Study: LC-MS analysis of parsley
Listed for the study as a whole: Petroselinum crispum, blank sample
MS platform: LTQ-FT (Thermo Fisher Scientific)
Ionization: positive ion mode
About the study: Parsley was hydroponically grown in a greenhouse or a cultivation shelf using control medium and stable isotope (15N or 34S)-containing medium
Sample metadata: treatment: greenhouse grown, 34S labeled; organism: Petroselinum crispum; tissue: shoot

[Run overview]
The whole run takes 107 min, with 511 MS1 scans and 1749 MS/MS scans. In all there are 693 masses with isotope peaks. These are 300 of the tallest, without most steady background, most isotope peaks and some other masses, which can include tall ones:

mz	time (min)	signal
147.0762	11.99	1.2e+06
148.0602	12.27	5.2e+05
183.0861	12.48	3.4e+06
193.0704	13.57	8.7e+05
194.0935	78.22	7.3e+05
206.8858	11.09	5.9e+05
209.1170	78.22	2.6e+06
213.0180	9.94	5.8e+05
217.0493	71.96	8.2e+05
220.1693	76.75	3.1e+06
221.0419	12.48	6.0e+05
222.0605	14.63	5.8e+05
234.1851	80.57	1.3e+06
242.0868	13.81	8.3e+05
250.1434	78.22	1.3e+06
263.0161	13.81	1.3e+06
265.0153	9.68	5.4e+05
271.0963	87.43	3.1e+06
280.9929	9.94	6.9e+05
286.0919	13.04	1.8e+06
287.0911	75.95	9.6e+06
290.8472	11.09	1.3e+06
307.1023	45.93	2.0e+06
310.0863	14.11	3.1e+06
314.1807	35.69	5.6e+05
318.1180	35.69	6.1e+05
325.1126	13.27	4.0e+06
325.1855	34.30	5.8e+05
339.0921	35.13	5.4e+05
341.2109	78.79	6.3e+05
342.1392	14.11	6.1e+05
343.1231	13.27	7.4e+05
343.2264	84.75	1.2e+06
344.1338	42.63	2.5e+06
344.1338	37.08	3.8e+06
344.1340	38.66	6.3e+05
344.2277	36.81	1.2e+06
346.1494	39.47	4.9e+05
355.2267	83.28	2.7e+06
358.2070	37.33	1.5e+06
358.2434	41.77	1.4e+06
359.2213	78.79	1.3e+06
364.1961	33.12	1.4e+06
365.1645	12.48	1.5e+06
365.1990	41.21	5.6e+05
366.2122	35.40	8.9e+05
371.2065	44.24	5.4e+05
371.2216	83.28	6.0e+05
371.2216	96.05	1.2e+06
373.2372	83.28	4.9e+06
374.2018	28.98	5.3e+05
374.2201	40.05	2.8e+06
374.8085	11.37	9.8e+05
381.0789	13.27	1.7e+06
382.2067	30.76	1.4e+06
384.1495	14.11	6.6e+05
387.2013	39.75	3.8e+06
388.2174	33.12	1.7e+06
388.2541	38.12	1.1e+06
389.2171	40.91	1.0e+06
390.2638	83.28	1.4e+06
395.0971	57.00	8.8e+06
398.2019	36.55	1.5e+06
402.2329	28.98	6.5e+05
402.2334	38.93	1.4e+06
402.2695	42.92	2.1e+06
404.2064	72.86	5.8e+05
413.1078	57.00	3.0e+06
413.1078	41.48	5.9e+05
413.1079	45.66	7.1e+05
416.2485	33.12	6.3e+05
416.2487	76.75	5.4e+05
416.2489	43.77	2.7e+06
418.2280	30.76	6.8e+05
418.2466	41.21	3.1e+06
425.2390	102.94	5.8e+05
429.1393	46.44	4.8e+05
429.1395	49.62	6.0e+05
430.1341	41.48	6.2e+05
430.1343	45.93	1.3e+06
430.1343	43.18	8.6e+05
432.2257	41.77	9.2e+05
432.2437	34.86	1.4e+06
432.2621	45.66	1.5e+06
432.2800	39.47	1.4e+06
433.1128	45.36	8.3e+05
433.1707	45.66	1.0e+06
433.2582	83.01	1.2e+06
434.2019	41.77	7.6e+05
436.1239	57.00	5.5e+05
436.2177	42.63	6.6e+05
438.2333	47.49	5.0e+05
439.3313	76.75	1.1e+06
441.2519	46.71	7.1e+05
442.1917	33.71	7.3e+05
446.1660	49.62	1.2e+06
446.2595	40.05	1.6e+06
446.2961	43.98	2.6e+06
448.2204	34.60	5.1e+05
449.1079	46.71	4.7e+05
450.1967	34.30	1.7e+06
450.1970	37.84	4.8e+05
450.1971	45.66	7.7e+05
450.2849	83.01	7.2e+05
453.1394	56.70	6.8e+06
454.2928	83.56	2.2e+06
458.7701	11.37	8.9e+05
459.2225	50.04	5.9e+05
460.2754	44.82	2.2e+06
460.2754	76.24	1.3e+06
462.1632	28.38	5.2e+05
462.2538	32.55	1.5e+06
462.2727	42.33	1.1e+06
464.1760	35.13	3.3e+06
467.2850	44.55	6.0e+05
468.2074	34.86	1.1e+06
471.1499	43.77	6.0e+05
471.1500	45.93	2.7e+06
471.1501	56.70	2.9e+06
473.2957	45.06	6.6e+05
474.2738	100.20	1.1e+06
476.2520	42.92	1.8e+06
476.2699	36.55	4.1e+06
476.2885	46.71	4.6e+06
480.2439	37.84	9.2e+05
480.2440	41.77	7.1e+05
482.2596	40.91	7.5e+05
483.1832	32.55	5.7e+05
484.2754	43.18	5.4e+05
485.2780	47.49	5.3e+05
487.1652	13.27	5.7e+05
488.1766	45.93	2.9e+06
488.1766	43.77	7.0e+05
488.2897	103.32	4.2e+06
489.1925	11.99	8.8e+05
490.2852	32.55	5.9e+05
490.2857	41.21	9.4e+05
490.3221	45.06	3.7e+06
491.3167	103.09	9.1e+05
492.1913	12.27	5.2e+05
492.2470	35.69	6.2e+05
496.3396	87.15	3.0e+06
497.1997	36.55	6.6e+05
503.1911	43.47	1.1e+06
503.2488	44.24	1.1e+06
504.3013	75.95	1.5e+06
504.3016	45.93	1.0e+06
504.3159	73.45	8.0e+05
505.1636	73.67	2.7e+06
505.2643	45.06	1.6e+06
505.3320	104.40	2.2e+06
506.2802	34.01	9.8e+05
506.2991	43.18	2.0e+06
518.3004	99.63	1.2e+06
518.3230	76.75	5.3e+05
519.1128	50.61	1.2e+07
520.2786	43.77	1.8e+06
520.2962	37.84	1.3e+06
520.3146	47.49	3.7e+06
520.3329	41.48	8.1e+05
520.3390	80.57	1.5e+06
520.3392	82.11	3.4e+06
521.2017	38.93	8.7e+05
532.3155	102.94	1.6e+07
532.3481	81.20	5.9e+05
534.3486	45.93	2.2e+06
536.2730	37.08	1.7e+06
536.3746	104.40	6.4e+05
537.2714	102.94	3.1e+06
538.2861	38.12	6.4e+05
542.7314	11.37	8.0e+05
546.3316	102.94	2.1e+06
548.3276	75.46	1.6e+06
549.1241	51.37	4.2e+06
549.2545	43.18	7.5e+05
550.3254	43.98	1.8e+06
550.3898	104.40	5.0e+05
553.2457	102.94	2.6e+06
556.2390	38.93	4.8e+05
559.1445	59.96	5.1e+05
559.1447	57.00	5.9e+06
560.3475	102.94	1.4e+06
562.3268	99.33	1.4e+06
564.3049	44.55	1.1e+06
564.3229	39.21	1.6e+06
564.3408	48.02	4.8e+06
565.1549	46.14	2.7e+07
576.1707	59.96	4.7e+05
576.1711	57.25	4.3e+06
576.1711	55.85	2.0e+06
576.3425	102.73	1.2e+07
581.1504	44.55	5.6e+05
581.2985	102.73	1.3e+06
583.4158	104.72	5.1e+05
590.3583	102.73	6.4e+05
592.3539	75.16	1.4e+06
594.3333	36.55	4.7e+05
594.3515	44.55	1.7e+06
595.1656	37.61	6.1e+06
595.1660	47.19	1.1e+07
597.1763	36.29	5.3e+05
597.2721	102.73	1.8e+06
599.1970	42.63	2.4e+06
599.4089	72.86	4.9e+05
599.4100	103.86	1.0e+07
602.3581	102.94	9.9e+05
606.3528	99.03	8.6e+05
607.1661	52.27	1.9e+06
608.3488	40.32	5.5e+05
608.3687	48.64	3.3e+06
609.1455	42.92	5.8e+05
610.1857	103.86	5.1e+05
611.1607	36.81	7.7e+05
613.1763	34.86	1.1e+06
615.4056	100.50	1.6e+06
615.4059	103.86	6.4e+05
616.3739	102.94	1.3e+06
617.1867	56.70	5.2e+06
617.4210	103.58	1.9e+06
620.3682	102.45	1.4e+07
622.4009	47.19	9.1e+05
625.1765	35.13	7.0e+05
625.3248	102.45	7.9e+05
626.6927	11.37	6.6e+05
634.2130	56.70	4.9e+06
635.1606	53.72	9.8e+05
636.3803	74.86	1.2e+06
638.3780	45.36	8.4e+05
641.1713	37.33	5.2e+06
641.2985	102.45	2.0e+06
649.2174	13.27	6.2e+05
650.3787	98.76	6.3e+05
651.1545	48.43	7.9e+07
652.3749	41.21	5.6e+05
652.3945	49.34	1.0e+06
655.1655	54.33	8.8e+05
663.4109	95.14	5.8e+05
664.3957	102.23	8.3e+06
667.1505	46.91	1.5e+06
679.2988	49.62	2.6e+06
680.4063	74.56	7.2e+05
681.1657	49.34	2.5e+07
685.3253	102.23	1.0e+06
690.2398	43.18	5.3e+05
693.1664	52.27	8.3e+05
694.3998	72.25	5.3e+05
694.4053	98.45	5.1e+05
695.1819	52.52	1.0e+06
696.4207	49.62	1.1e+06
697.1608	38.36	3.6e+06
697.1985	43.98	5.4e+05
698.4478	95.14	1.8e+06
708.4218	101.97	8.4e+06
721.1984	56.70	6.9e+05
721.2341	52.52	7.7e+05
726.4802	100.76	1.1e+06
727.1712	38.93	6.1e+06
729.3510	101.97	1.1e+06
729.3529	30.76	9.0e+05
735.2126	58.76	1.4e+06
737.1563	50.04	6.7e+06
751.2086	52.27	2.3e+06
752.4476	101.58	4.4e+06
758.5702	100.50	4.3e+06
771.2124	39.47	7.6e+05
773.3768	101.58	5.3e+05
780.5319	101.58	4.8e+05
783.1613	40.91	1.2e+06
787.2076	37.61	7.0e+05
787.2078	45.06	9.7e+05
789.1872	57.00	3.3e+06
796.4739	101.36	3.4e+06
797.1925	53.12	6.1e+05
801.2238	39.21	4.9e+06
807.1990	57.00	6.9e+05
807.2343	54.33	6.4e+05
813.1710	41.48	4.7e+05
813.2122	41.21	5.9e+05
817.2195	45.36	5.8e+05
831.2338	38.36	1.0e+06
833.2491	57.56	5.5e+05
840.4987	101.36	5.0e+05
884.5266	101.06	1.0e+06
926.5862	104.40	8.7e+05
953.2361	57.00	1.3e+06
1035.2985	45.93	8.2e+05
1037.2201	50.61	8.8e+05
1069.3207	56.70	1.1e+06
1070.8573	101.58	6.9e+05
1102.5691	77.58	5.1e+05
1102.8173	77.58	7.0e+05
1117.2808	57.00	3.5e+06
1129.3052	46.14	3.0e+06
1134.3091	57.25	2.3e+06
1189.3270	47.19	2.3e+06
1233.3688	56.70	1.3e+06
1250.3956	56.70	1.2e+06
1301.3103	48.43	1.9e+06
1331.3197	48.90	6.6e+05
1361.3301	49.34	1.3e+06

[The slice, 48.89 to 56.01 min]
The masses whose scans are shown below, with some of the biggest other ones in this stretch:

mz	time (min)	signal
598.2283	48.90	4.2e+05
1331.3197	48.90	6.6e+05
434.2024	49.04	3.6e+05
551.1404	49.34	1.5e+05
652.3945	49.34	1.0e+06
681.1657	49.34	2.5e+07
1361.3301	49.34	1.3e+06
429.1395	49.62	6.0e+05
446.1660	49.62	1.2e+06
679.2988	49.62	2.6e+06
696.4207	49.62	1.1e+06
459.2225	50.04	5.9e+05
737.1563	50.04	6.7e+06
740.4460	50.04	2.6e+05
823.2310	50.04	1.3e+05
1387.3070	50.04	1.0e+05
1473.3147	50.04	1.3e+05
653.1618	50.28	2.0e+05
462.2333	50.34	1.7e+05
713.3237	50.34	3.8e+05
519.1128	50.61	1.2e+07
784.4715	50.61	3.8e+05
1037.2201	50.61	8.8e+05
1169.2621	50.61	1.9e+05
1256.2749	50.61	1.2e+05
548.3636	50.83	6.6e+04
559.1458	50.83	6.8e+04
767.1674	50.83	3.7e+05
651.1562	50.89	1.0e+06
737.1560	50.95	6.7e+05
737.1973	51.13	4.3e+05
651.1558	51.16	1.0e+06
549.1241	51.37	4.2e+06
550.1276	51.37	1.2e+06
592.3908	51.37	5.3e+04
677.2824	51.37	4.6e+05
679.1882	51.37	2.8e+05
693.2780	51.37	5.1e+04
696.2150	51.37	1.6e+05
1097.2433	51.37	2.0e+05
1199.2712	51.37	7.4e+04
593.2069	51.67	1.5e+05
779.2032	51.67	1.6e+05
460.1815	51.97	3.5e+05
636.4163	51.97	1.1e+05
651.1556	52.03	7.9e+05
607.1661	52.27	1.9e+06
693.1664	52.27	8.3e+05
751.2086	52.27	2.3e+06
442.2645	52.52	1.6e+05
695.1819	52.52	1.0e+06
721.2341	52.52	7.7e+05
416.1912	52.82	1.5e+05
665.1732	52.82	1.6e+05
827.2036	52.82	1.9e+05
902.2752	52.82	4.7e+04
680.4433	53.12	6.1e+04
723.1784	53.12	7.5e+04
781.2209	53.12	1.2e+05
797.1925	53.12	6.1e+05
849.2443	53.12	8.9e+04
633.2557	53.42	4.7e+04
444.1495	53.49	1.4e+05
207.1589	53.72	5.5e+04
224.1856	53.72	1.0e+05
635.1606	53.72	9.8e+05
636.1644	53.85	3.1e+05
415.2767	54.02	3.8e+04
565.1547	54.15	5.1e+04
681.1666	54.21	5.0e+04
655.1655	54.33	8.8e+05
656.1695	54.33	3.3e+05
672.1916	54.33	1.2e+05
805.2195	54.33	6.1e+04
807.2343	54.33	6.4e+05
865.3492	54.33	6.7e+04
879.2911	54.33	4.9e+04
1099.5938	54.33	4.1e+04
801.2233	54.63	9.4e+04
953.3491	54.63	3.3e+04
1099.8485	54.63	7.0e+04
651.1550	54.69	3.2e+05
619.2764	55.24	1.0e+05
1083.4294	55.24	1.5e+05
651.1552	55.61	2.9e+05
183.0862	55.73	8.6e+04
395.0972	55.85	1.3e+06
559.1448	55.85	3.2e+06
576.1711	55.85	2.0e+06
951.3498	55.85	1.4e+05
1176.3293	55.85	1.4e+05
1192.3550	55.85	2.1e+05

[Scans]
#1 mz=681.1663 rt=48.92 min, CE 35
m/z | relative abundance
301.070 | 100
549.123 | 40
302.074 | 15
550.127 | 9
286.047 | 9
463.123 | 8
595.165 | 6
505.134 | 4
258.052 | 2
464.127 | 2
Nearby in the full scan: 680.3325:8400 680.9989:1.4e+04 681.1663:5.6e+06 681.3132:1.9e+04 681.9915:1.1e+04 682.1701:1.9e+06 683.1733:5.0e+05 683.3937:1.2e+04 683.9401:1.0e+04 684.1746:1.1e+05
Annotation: Likely formula C30H32O18 ([M+H]+, ion C30H33O18+).
Peak assignments: 595.165 C27H31O15+ (loss of C3H2O3); 549.123 C25H25O14+; 505.134 C24H25O12+; 463.123 C22H23O11+; 301.070 C16H13O6+

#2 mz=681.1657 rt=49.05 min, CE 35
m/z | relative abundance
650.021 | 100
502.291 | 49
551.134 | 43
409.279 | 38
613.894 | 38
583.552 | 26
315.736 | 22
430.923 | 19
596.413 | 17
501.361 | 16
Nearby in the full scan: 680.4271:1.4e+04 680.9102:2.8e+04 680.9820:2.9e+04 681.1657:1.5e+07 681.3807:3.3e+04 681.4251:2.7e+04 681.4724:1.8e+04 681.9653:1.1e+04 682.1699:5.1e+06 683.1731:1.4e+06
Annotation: Composition C30H33O18+; not identified further. This scan alone may not settle the call. Some main peaks are unassigned, so the spectrum may be mixed.

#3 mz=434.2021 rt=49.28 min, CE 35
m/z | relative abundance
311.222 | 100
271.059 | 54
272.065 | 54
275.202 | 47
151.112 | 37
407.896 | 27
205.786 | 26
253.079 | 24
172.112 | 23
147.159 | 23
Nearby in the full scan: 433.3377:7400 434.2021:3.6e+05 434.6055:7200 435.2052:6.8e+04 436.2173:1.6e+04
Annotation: Unknown.

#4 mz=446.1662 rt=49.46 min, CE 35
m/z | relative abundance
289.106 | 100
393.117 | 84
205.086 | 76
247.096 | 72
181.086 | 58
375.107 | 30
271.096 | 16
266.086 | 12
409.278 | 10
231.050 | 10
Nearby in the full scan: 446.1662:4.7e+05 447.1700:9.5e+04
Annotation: Likely formula C19H24O11 ([M+NH4]+, ion C19H28NO11+).
Peak assignments: 393.117 C19H21O9+ (loss of 2 H2O + NH3); 375.107 C19H19O8+; 289.106 C16H17O5+; 271.096 C16H15O4+; 247.096 C14H15O4+; 231.050 C9H11O7+; 205.086 C12H13O3+; 181.086 C10H13O3+

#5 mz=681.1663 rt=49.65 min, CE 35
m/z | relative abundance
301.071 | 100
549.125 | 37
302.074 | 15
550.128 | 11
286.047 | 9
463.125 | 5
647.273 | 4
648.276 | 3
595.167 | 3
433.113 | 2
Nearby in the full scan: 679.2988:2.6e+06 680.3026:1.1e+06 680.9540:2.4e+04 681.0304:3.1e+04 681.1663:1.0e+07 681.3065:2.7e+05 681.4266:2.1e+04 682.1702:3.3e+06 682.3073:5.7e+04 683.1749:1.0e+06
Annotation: Likely formula C30H32O18 ([M+H]+, ion C30H33O18+).
Peak assignments: 549.125 C25H25O14+; 463.125 C22H23O11+; 301.071 C16H13O6+

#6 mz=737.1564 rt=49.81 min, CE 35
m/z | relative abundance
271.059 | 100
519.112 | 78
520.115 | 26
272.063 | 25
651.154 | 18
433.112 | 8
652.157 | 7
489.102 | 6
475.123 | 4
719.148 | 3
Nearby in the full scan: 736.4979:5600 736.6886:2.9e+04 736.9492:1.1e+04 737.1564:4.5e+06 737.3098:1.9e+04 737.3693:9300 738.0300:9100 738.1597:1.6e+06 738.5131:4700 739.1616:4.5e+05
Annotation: Tentative composition C32H33O20+.
Peak assignments: 651.154 C29H31O17+ (loss of C3H2O3); 519.112 C24H23O13+; 489.102 C23H21O12+; 475.123 C23H23O11+; 433.112 C21H21O10+; 271.059 C15H11O5+

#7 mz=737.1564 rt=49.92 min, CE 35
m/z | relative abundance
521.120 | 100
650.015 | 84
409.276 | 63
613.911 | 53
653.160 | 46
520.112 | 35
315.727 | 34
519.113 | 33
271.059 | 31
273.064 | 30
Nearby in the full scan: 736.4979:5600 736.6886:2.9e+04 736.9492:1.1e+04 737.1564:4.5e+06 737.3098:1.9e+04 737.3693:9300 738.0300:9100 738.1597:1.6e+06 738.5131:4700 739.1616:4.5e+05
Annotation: Tentative composition C32H33O20+. This scan alone may not settle the call. Some main peaks are unassigned, so the spectrum may be mixed.

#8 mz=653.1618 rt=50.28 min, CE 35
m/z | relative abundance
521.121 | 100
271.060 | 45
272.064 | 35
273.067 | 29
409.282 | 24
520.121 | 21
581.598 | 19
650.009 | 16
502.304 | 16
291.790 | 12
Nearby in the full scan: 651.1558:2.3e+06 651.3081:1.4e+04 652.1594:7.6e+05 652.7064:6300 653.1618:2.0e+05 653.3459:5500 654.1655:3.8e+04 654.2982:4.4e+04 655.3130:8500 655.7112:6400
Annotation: Composition C29H31O17+; not identified further. What was isolated is the M+2 isotope of that ion.

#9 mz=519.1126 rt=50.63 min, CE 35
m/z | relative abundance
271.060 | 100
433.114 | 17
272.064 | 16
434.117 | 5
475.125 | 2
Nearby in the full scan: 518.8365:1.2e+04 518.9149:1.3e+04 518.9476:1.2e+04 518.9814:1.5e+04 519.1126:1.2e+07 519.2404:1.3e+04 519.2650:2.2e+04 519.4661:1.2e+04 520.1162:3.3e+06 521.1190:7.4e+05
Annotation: [M+H]+ of C24H22O13; a weak lead is O=C(O)CC(=O)OCC1OC(Oc2cc(O)c3c(=O)cc(-c4ccc(O)cc4)oc3c2)C(O)C(O)C1O or something close to it.
Peak assignments: 433.114 C21H21O10+ (loss of C3H2O3); 271.060 C15H11O5+

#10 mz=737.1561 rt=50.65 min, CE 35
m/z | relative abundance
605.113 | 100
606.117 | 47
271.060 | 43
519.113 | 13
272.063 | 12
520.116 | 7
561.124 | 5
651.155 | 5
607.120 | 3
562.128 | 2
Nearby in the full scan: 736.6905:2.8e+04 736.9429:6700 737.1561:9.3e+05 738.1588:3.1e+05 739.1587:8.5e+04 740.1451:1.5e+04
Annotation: Tentative composition C32H33O20+.
Peak assignments: 651.155 C29H31O17+ (loss of C3H2O3); 605.113 C27H25O16+; 561.124 C26H25O14+; 519.113 C24H23O13+; 271.060 C15H11O5+

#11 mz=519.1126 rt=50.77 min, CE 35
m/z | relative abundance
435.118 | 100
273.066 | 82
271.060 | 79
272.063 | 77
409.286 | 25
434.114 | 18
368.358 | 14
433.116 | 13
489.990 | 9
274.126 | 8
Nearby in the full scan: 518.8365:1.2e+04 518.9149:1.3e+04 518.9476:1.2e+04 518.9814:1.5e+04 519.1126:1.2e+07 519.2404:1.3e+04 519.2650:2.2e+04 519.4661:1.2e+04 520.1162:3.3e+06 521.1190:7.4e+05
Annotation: Composition C24H23O13+; not identified further. Some main peaks are unassigned, so the spectrum may be mixed.

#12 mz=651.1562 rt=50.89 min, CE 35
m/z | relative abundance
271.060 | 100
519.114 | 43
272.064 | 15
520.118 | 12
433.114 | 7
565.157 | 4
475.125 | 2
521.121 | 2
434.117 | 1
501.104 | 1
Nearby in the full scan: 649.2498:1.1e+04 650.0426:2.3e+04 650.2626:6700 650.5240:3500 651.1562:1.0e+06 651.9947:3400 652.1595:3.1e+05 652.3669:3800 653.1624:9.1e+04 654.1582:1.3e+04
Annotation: Composition C29H31O17+; not identified further. This scan alone may not settle the call.
Peak assignments: 565.157 C26H29O14+ (loss of C3H2O3); 519.114 C24H23O13+; 433.114 C21H21O10+; 271.060 C15H11O5+

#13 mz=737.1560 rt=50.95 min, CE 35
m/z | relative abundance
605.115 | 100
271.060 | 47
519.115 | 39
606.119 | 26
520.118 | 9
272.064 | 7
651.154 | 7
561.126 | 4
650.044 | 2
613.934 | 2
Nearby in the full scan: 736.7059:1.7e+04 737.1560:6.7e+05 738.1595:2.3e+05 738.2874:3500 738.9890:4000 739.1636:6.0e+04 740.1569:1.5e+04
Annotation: Tentative composition C32H33O20+.
Peak assignments: 651.154 C29H31O17+ (loss of C3H2O3); 605.115 C27H25O16+; 561.126 C26H25O14+; 519.115 C24H23O13+; 271.060 C15H11O5+

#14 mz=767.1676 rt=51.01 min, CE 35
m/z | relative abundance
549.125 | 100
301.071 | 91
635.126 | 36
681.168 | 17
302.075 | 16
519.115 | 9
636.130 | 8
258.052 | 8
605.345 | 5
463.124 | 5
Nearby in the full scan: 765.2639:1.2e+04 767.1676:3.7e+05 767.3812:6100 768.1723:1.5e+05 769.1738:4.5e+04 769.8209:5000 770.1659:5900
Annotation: Losses from the precursor: C3H2O3 to 681.168, C5H8O4 to 635.126.

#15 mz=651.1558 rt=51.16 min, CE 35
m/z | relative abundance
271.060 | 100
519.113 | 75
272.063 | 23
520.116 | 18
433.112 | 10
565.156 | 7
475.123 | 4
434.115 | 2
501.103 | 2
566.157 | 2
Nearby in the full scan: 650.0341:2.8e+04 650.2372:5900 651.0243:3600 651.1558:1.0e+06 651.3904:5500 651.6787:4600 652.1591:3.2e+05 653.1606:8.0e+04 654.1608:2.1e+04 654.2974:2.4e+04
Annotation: Likely formula C29H30O17 ([M+H]+, ion C29H31O17+).
Peak assignments: 565.156 C26H29O14+ (loss of C3H2O3); 519.113 C24H23O13+; 475.123 C23H23O11+; 433.112 C21H21O10+; 271.060 C15H11O5+

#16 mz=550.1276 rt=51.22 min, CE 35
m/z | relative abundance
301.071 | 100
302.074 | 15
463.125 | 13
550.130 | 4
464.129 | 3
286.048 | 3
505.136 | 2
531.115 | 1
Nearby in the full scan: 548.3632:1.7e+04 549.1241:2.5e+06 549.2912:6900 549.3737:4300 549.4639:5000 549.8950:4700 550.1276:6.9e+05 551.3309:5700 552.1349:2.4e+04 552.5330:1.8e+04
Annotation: Likely Chrysoeriol 7-O-(6''-malonyl-glucoside), COc1cc(-c2cc(=O)c3c(O)cc(OC4OC(COC(=O)CC(=O)O)C(O)C(O)C4O)cc3o2)ccc1O or a close isomer (C25H24O14, [M+H]+). What was isolated is the M+1 isotope of that ion.

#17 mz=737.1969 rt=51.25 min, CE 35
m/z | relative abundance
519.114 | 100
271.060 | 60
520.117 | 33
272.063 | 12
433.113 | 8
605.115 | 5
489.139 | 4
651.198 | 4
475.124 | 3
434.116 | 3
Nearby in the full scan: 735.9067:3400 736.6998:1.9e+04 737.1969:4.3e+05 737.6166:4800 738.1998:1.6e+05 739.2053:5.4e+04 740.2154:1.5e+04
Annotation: Ranked ion formulas (unconfirmed): C39H33N2O13+ 0.33.

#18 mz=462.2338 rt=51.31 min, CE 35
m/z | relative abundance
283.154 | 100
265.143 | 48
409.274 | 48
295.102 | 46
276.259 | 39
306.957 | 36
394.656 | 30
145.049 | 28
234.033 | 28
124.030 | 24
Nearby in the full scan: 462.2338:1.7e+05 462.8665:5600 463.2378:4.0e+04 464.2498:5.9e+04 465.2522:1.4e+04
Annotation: Tentative composition C21H36NO10+. Some main peaks are unassigned, so the spectrum may be mixed.

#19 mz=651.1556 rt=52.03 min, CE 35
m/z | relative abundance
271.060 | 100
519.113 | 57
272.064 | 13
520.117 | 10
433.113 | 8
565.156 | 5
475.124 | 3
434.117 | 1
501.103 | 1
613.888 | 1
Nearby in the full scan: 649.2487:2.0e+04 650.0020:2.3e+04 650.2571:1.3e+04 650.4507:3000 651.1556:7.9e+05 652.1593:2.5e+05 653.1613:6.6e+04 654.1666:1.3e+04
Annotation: Likely formula C29H30O17 ([M+H]+, ion C29H31O17+).
Peak assignments: 565.156 C26H29O14+ (loss of C3H2O3); 519.113 C24H23O13+; 433.113 C21H21O10+; 271.060 C15H11O5+

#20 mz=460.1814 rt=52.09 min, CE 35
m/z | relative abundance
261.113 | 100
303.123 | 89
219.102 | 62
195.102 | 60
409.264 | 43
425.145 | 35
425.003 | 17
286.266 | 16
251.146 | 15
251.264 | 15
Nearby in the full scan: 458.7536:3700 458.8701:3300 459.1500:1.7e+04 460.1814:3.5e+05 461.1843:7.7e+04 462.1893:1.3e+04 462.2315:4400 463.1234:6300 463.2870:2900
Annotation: Tentative composition C20H30NO11+.
Peak assignments: 425.145 C20H25O10+ (loss of H2O + NH3); 303.123 C17H19O5+; 261.113 C15H17O4+; 219.102 C13H15O3+; 195.102 C11H15O3+

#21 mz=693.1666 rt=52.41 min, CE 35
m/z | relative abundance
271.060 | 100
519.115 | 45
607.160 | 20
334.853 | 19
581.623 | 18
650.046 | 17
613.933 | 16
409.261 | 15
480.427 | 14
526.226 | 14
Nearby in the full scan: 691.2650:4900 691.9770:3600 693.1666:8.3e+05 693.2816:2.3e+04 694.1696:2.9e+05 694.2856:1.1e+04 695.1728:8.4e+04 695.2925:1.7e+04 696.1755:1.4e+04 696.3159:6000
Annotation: Tentative composition C31H33O18+.

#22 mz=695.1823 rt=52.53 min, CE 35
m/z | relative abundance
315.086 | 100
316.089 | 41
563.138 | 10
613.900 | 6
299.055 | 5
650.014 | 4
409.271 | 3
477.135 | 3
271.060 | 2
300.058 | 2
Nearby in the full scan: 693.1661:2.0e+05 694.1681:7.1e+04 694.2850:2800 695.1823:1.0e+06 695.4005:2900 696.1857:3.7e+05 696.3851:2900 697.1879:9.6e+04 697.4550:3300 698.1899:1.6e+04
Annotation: Composition C31H35O18+; not identified further.
Peak assignments: 563.138 C26H27O14+; 315.086 C17H15O6+; 299.055 C16H11O6+

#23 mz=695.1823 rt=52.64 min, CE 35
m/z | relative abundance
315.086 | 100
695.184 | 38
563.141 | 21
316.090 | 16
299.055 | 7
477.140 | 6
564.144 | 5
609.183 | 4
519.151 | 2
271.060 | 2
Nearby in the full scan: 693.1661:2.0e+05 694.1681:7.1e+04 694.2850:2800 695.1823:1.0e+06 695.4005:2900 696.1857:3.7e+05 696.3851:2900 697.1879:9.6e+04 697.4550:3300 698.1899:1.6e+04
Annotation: Composition C31H35O18+; not identified further.
Peak assignments: 695.184 precursor; 609.183 C28H33O15+ (loss of C3H2O3); 563.141 C26H27O14+; 477.140 C23H25O11+; 315.086 C17H15O6+; 299.055 C16H11O6+

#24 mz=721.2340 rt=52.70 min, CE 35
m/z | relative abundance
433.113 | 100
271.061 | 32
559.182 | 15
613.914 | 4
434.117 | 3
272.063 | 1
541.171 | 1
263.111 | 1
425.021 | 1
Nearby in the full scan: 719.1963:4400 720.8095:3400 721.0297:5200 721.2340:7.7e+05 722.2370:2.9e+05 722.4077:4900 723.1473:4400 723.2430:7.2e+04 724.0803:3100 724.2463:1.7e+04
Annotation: Tentative composition C34H41O17+.
Peak assignments: 559.182 C28H31O12+; 433.113 C21H21O10+; 271.061 C15H11O5+

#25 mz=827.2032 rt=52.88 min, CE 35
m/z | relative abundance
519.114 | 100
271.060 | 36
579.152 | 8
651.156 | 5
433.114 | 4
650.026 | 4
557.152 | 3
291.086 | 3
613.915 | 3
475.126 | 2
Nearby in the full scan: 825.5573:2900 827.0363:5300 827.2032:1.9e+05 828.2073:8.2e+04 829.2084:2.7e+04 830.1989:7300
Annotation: Likely formula C39H38O20 ([M+H]+, ion C39H39O20+).
Peak assignments: 651.156 C29H31O17+; 579.152 C30H27O12+; 519.114 C24H23O13+; 433.114 C21H21O10+; 271.060 C15H11O5+
Structure candidates for C39H39O20 [M]+, most likely first: Monodemalonylmonardaein, O=C(O)CC(=O)OCC1OC(Oc2cc(O)cc3[o+]c(-c4ccc(O)cc4)c(OC4OC(COC(=O)C=Cc5ccc(O)cc5)C(O)C(O)C4O)cc23)C(O)C(O)C1O: 0.10; none of these: 0.90

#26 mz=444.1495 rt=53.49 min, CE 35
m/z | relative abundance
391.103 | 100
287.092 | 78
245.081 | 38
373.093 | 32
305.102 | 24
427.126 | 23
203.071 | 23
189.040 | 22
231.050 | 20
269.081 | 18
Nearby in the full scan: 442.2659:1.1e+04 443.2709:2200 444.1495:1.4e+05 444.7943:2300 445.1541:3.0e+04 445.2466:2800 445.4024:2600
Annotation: Likely formula C19H22O11 ([M+NH4]+, ion C19H26NO11+).
Peak assignments: 391.103 C19H19O9+ (loss of 2 H2O + NH3); 373.093 C19H17O8+; 305.102 C16H17O6+; 287.092 C16H15O5+; 269.081 C16H13O4+; 245.081 C14H13O4+; 231.050 C9H11O7+; 203.071 C12H11O3+; 189.040 C7H9O6+

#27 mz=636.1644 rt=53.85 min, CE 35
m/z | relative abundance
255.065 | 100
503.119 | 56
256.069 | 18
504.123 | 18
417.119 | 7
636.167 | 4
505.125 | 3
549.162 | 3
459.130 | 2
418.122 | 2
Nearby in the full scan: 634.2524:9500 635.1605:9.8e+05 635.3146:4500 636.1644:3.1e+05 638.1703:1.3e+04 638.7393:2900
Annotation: Tentative composition C29H31O16+. What was isolated is the M+1 isotope of that ion.

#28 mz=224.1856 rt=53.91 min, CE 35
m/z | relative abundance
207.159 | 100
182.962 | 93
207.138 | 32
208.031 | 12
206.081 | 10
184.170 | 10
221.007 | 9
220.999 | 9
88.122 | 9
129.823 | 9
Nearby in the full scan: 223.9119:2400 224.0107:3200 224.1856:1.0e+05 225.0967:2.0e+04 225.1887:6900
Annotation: Tentative composition C10H26NO4+. Some main peaks are unassigned, so the spectrum may be mixed.

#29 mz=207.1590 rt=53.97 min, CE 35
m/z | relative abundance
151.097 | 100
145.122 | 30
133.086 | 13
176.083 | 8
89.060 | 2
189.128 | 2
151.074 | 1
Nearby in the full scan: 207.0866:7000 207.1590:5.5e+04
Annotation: Appears at about the same time as scan 28, whose fragments include this mass, so it may be a piece formed before the scan. From this scan alone: Composition C10H23O4+; not identified further.
Peak assignments: 151.097 C6H15O4+ (loss of C4H8); 145.122 C8H17O2+ (loss of C2H6O2); 133.086 C6H13O3+ (loss of C4H10O)

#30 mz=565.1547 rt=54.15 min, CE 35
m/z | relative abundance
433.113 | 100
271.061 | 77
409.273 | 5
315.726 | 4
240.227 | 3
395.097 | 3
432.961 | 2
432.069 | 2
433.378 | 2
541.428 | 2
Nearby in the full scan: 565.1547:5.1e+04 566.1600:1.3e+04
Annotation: Composition C26H29O14+; not identified further.
Peak assignments: 433.113 C21H21O10+; 271.061 C15H11O5+

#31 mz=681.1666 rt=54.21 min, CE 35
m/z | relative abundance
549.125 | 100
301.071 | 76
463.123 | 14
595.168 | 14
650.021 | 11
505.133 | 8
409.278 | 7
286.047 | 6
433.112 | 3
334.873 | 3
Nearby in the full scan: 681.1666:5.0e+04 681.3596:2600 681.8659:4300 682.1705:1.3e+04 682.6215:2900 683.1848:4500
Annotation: Likely formula C30H32O18 ([M+H]+, ion C30H33O18+).
Peak assignments: 595.168 C27H31O15+ (loss of C3H2O3); 549.125 C25H25O14+; 505.133 C24H25O12+; 463.123 C22H23O11+; 301.071 C16H13O6+

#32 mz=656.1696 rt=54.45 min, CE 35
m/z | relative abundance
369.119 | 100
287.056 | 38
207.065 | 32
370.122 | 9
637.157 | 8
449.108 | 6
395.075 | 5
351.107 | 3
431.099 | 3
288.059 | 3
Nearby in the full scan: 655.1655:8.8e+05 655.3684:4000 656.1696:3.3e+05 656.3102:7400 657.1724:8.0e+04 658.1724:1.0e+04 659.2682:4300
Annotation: Tentative composition C32H31O15+. What was isolated is the M+1 isotope of that ion.

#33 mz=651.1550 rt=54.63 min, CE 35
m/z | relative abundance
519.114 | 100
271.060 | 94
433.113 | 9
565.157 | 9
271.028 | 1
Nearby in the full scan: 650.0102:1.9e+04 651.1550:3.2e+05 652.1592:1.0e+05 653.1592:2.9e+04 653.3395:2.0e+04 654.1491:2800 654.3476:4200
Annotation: Likely formula C29H30O17 ([M+H]+, ion C29H31O17+).
Peak assignments: 565.157 C26H29O14+ (loss of C3H2O3); 519.114 C24H23O13+; 433.113 C21H21O10+; 271.060 C15H11O5+

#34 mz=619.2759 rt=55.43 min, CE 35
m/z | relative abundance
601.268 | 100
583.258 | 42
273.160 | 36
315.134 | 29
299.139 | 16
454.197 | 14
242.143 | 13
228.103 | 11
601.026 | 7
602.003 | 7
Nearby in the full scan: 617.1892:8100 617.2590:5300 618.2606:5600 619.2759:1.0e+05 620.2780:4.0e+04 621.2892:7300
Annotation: Tentative composition C33H39N4O8+. Class: Tetrapyrroles and derivatives.
Peak assignments: 601.268 C33H37N4O7+ (loss of H2O); 583.258 C33H35N4O6+ (loss of 2 H2O); 454.197 C24H28N3O6+; 315.134 C17H19N2O4+; 299.139 C17H19N2O3+; 273.160 C16H21N2O2+; 242.143 C15H18N2O+•
Structure candidates for C33H38N4O8 [M+H]+, most likely first: CC1=C(CCC(=O)O)C(=Cc2[nH]c(C=c3[nH]c(=CC4=NC(=O)C(C(C)O)=C4C)c(C(C)O)c3C)c(C)c2CCC(=O)O)NC1=O: 0.29; CC(=O)C1=C(C)C(=O)NC1=Cc1[nH]c(Cc2[nH]c(C=C3NC(=O)C(C)=C3C(C)=O)c(C)c2CCC(O)O)c(CCC(=O)O)c1C: 0.12; none of these: 0.59

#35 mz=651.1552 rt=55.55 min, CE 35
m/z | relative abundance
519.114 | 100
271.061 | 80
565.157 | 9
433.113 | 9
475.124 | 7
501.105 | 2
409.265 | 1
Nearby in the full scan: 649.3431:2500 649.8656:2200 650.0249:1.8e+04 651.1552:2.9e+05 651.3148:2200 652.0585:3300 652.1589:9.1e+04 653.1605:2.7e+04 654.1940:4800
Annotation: Likely formula C29H30O17 ([M+H]+, ion C29H31O17+).
Peak assignments: 565.157 C26H29O14+ (loss of C3H2O3); 519.114 C24H23O13+; 475.124 C23H23O11+; 433.113 C21H21O10+; 271.061 C15H11O5+

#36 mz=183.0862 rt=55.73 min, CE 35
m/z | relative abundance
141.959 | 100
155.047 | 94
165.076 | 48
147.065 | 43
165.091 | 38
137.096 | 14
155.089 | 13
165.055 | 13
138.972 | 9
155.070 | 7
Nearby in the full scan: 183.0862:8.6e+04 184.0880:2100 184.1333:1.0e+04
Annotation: Composition C6H15O6+; not identified further. Some main peaks are unassigned, so the spectrum may be mixed.

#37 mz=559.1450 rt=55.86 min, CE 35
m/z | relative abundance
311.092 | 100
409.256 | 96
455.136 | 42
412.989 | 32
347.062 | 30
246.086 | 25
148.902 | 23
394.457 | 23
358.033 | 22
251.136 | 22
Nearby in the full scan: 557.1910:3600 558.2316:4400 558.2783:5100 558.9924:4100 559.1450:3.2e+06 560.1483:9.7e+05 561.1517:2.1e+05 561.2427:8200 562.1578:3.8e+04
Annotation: Tentative composition C27H27O13+. Some main peaks are unassigned, so the spectrum may be mixed.

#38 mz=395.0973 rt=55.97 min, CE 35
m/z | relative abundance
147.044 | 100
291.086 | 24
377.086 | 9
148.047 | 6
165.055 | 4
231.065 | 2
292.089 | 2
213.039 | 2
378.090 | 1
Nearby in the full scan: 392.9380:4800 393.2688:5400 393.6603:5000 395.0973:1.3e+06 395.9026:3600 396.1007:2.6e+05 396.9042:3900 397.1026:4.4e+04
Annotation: Composition C18H19O10+; not identified further.
Peak assignments: 377.086 C18H17O9+ (loss of H2O); 291.086 C15H15O6+; 165.055 C9H9O3+; 147.044 C9H7O2+

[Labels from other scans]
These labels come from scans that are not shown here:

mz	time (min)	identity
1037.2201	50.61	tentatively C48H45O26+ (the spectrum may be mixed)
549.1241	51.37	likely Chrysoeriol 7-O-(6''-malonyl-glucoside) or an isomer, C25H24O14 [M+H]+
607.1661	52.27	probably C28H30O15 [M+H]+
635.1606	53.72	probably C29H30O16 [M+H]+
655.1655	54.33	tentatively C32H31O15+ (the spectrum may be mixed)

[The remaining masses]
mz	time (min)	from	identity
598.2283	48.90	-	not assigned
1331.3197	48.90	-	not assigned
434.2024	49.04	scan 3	not assigned
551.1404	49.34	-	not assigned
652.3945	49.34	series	probably an ethoxylated polymer, one of a series 44.026 Da apart in neutral mass
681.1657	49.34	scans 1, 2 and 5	probably C30H32O18 [M+H]+
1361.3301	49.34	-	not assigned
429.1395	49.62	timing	probably [M+H]+ of the molecule that gives 446.1660 (C19H24O11)
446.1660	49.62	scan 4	probably C19H24O11 [M+NH4]+
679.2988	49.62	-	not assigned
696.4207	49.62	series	probably an ethoxylated polymer, one of a series 44.026 Da apart in neutral mass
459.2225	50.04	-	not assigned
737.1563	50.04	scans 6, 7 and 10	tentatively C32H33O20+
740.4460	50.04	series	probably an ethoxylated polymer, one of a series 44.026 Da apart in neutral mass
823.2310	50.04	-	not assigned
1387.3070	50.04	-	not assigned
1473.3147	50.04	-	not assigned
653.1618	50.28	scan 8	perhaps an isotope peak of C29H31O17+
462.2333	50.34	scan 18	tentatively C21H36NO10+ (the spectrum may be mixed)
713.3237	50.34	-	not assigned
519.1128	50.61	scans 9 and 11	tentatively O=C(O)CC(=O)OCC1OC(Oc2cc(O)c3c(=O)cc(-c4ccc(O)cc4)oc3c2)C(O)C(O)C1O or an isomer, C24H22O13 [M+H]+
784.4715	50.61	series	probably an ethoxylated polymer, one of a series 44.026 Da apart in neutral mass
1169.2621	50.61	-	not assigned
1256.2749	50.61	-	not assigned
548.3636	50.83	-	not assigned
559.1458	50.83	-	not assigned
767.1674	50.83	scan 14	not assigned
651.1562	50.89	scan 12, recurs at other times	probably C29H31O17+ (perhaps background, or a peak's tail)
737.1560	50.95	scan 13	tentatively C32H33O20+
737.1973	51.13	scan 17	not assigned
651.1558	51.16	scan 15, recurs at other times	probably C29H30O17 [M+H]+ (perhaps background, or a peak's tail)
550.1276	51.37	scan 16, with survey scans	probably an isotope peak of 549.1241
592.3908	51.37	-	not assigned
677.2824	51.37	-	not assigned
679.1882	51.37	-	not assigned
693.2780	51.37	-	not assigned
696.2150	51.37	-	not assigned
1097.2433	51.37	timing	probably [2M+H]+ of the molecule that gives 549.1241 (likely Chrysoeriol 7-O-(6''-malonyl-glucoside) or an isomer)
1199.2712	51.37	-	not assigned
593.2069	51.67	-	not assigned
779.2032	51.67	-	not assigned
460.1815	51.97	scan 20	tentatively C20H30NO11+
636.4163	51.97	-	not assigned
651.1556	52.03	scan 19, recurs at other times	probably C29H30O17 [M+H]+ (perhaps background, or a peak's tail)
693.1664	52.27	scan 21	tentatively C31H33O18+
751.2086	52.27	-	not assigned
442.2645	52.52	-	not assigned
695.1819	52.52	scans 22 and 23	C31H35O18+
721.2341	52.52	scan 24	tentatively C34H41O17+
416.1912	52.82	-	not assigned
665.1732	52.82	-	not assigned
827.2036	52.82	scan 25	probably C39H38O20 [M+H]+
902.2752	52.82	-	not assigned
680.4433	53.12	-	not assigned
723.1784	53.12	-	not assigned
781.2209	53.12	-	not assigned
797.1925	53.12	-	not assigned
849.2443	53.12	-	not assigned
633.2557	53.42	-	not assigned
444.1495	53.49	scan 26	probably C19H22O11 [M+NH4]+
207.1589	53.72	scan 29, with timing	C10H23O4+, probably an in-source fragment of the molecule that gives 224.1856 (tentatively C10H26NO4+)
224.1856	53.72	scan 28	tentatively C10H26NO4+ (the spectrum may be mixed)
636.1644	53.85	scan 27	perhaps an isotope peak of C29H31O16+
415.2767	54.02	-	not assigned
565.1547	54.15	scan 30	C26H29O14+
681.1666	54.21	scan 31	probably C30H32O18 [M+H]+
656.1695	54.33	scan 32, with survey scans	probably an isotope peak of 655.1655
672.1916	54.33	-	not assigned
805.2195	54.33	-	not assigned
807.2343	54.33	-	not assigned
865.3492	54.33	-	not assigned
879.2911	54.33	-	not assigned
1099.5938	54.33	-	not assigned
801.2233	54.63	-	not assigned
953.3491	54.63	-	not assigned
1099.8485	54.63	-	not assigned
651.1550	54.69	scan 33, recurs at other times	probably C29H30O17 [M+H]+ (perhaps background, or a peak's tail)
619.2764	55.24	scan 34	tentatively C33H39N4O8+
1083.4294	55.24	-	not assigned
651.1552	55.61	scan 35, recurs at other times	probably C29H30O17 [M+H]+ (perhaps background, or a peak's tail)
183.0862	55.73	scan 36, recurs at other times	probably C6H15O6+ (the spectrum may be mixed) (perhaps background, or a peak's tail)
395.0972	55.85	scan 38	C18H19O10+
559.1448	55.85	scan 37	tentatively C27H27O13+ (the spectrum may be mixed)
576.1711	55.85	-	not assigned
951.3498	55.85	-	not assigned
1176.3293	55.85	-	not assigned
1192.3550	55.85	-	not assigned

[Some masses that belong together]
- At 49.62 min, 2 masses probably come from one molecule, C19H24O11: 446.1660 [M+NH4]+ and 429.1395 [M+H]+.
- At 51.37 min, 2 masses probably come from one molecule, likely Chrysoeriol 7-O-(6''-malonyl-glucoside) or an isomer (C25H24O14): 549.1241 [M+H]+ and 1097.2433 [2M+H]+.